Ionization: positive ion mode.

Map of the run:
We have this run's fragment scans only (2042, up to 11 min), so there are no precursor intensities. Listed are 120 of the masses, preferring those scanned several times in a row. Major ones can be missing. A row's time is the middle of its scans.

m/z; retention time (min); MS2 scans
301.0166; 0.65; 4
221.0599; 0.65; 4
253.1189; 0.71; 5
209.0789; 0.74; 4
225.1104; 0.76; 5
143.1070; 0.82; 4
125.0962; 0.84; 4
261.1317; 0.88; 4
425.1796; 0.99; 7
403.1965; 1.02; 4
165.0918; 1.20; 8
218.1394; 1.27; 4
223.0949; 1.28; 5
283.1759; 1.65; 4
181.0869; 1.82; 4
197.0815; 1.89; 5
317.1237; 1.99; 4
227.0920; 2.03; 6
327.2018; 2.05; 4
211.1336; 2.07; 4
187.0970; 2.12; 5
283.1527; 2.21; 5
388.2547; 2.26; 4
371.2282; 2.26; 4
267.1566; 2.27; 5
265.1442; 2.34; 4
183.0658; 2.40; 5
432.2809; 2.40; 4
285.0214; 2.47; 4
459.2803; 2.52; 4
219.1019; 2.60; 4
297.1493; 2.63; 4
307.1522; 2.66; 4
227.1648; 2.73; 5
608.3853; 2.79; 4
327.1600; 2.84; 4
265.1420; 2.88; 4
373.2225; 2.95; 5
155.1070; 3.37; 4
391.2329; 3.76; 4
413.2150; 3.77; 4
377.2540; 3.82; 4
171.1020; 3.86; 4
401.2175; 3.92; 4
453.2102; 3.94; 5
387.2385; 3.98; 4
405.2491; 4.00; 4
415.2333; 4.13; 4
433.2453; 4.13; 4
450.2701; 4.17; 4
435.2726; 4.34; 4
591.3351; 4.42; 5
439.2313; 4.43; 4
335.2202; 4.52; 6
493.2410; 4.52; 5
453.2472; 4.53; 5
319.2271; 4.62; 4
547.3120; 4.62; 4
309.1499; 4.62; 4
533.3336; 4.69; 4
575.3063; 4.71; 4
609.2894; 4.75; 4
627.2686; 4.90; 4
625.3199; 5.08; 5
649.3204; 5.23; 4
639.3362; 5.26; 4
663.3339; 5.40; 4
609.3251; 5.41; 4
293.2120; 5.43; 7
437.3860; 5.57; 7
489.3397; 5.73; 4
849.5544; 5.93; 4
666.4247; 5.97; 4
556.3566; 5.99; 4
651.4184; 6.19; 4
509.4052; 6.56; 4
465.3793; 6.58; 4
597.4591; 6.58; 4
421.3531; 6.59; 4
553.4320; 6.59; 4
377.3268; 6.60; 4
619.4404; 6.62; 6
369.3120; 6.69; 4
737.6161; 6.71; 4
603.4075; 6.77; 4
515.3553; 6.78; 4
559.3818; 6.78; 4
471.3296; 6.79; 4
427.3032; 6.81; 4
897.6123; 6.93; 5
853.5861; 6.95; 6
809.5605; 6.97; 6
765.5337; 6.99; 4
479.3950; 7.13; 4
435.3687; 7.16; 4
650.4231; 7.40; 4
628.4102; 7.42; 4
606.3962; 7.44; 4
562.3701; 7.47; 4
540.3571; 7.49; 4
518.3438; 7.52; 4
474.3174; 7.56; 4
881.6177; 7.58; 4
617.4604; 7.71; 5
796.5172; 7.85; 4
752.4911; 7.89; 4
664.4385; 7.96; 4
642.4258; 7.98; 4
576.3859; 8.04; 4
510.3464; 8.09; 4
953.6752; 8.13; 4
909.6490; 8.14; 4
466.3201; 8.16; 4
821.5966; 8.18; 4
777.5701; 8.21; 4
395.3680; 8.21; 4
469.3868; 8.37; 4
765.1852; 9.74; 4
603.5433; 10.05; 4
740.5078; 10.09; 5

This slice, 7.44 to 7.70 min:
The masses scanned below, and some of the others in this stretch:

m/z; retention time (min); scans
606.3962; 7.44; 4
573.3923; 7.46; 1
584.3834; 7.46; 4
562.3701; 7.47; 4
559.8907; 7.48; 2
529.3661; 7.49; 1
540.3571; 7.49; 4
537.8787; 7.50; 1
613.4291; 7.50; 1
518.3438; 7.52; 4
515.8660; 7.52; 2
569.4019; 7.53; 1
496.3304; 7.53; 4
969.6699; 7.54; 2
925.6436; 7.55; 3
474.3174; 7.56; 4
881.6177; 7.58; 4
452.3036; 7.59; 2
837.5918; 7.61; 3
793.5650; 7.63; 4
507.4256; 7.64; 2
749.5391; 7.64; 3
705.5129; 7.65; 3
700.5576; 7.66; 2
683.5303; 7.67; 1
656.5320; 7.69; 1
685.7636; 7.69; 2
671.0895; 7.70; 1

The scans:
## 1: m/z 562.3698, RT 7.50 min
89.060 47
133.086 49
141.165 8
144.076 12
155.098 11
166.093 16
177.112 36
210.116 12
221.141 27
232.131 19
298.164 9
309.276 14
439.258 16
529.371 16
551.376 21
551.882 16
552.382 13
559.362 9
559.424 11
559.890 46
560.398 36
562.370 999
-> Small ions: 133.086 C6H13O3+, 89.060 C4H9O2+. Often a marker: 133.086 (polyethylene glycol unit), 89.060 (polyethylene glycol unit); isomers are possible. No formula scored well. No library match.

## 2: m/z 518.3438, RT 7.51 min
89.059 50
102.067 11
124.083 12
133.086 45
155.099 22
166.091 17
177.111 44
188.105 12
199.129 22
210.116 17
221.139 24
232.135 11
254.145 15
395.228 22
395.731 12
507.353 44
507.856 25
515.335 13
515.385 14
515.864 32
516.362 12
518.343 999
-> Small ions: 133.086 C6H13O3+. Often a marker: 133.086 (polyethylene glycol unit); isomers are possible. No formula scored well. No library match.

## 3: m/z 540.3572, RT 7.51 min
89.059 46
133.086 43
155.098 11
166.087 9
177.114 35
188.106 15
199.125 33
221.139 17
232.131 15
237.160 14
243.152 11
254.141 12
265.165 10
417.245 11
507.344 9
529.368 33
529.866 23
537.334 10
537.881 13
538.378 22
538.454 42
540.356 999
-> Small ions: 166.087 C9H12NO2+, 133.086 C6H13O3+, 89.059 C4H9O2+. Often a marker: 133.086 (polyethylene glycol unit), 89.059 (polyethylene glycol unit); isomers are possible. No formula scored well. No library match.

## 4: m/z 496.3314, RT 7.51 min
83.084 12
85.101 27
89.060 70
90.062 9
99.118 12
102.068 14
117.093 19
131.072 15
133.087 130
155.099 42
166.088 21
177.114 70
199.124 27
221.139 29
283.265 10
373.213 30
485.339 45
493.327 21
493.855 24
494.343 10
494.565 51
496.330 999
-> Small ions: 133.087 C6H13O3+, 89.060 C4H9O2+, 85.101 C6H13+. Often a marker: 133.087 (polyethylene glycol unit), 89.060 (polyethylene glycol unit); isomers are possible. No formula scored well. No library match.

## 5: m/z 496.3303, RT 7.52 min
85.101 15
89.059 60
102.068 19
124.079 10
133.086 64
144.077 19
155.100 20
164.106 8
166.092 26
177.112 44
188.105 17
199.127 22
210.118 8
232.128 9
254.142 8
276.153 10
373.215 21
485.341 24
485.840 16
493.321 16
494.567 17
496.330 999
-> Small ions: 133.086 C6H13O3+, 85.101 C6H13+. Often a marker: 133.086 (polyethylene glycol unit); isomers are possible. No formula scored well. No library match.

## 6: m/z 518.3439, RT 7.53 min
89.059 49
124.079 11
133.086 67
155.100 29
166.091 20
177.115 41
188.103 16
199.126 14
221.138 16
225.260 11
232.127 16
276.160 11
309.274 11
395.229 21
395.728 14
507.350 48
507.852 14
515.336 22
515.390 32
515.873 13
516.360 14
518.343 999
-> Small ions: 133.086 C6H13O3+, 89.059 C4H9O2+. Often a marker: 133.086 (polyethylene glycol unit), 89.059 (polyethylene glycol unit); isomers are possible. No formula scored well. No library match.

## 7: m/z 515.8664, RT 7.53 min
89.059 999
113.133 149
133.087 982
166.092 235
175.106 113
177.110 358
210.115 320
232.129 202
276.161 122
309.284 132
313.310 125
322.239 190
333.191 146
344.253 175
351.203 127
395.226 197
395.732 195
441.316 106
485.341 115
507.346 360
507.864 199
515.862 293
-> Small ions: 133.087 C6H13O3+, 113.133 C8H17+. Often a marker: 133.087 (polyethylene glycol unit); isomers are possible. No formula scored well. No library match.

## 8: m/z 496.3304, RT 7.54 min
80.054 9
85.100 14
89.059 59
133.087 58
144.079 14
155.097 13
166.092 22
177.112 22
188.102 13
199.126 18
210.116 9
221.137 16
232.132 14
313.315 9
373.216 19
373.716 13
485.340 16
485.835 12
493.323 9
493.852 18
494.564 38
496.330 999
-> Small ions: 133.087 C6H13O3+, 89.059 C4H9O2+. Often a marker: 133.087 (polyethylene glycol unit), 89.059 (polyethylene glycol unit); isomers are possible. No formula scored well. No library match.

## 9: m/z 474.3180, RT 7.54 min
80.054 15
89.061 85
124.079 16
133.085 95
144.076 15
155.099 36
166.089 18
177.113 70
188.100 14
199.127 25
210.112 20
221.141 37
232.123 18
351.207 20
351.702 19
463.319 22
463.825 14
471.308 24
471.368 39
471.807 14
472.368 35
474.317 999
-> Small ions: 89.061 C4H9O2+. Often a marker: 89.061 (polyethylene glycol unit); isomers are possible. No formula scored well. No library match.

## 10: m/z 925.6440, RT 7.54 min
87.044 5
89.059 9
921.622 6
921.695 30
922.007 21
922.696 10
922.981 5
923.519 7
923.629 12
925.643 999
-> Ion formula probably C46H94NaO16+. Another ion of the same compound would help confirm this.

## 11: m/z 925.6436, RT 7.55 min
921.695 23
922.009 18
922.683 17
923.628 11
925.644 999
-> Ion formula probably C46H94NaO16+. Another ion of the same compound would help confirm this.

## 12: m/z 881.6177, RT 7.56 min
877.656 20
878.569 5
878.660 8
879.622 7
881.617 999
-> The ion is C44H90NaO15+. Another ion of the same compound would help confirm this.

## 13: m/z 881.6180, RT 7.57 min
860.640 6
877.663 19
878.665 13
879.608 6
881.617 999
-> Ion formula probably C44H90NaO15+. Another ion of the same compound would help confirm this.

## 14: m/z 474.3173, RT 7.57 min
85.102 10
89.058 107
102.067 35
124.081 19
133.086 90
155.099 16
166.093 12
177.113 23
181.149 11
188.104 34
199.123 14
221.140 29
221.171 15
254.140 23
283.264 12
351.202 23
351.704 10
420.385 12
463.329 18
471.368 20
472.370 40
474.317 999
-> Small ions: 133.086 C6H13O3+, 85.102 C6H13+. Often a marker: 133.086 (polyethylene glycol unit); isomers are possible. No formula scored well. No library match.

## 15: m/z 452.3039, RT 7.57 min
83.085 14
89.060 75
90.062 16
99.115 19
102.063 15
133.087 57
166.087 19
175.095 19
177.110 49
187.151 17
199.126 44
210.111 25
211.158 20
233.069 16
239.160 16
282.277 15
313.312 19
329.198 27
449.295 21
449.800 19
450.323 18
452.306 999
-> Small ions: 166.087 C9H12NO2+, 133.087 C6H13O3+, 89.060 C4H9O2+, 83.085 C6H11+. Often a marker: 133.087 (polyethylene glycol unit), 89.060 (polyethylene glycol unit); isomers are possible. No formula scored well. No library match.

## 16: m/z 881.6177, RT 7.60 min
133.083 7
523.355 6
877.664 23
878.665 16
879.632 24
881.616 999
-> Ion formula probably C44H90NaO15+. Another ion of the same compound would help confirm this.

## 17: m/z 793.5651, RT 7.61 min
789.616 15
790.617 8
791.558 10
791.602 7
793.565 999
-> Ion formula probably C40H82NaO13+. Another ion of the same compound would help confirm this.

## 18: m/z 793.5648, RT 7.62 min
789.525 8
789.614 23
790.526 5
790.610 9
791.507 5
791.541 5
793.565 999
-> Ion formula probably C40H82NaO13+. Another ion of the same compound would help confirm this.

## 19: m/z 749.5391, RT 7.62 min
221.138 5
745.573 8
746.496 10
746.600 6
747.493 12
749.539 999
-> Ion formula probably C38H78NaO12+. Another ion of the same compound would help confirm this.

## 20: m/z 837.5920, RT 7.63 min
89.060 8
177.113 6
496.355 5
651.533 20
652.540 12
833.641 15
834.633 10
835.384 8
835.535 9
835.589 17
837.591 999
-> Ion formula probably C42H86NaO14+. Another ion of the same compound would help confirm this.

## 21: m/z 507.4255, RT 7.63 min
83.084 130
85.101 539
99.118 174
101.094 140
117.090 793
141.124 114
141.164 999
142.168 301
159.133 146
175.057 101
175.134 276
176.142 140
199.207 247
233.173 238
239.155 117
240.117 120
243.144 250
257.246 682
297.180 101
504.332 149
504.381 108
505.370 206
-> Ion formula probably C28H59O7+. A better scan would help confirm this.

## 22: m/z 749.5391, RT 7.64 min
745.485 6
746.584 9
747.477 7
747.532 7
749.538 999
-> Ion formula probably C38H78NaO12+. Another ion of the same compound would help confirm this.

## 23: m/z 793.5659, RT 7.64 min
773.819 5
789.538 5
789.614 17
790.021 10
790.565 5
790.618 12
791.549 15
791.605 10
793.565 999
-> Ion formula probably C40H82NaO13+. Another ion of the same compound would help confirm this.

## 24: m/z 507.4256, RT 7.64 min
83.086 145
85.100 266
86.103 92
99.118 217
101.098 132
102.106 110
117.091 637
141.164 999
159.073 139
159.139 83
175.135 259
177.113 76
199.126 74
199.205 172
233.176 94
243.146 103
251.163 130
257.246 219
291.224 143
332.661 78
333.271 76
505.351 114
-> Ion formula probably C28H59O7+. A better scan would help confirm this.

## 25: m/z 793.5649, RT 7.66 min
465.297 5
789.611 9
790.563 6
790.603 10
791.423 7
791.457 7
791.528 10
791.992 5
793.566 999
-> Ion formula probably C40H82NaO13+. Another ion of the same compound would help confirm this.

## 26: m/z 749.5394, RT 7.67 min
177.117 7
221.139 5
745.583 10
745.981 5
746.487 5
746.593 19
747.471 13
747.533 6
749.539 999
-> Ion formula probably C38H78NaO12+. Another ion of the same compound would help confirm this.

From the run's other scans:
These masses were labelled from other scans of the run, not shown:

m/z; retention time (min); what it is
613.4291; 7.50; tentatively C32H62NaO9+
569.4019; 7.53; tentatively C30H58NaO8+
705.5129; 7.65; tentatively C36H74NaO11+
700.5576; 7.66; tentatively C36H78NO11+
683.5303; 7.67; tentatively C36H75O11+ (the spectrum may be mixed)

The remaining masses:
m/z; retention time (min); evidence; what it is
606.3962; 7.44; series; probably an ethoxylated polymer, one of a series 44.026 Da apart in neutral mass
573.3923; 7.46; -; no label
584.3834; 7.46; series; probably an ethoxylated polymer, one of a series 44.026 Da apart in neutral mass
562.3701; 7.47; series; probably an ethoxylated polymer, one of a series 44.026 Da apart in neutral mass
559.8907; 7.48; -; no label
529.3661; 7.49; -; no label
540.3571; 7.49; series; probably an ethoxylated polymer, one of a series 44.026 Da apart in neutral mass
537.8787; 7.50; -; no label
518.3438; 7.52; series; probably an ethoxylated polymer, one of a series 44.026 Da apart in neutral mass
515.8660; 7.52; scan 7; no label
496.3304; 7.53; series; probably an ethoxylated polymer, one of a series 44.026 Da apart in neutral mass
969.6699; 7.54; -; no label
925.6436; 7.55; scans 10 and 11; tentatively C46H94NaO16+
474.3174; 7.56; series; probably an ethoxylated polymer, one of a series 44.026 Da apart in neutral mass
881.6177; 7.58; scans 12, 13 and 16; probably C44H90NaO15+
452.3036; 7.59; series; probably an ethoxylated polymer, one of a series 44.026 Da apart in neutral mass
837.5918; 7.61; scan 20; tentatively C42H86NaO14+
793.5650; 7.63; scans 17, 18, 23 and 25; tentatively C40H82NaO13+
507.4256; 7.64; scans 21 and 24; tentatively C28H59O7+
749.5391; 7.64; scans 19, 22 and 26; tentatively C38H78NaO12+
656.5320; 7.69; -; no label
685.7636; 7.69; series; probably an ethoxylated polymer, one of a series 44.026 Da apart in neutral mass
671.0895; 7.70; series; probably an ethoxylated polymer, one of a series 44.026 Da apart in neutral mass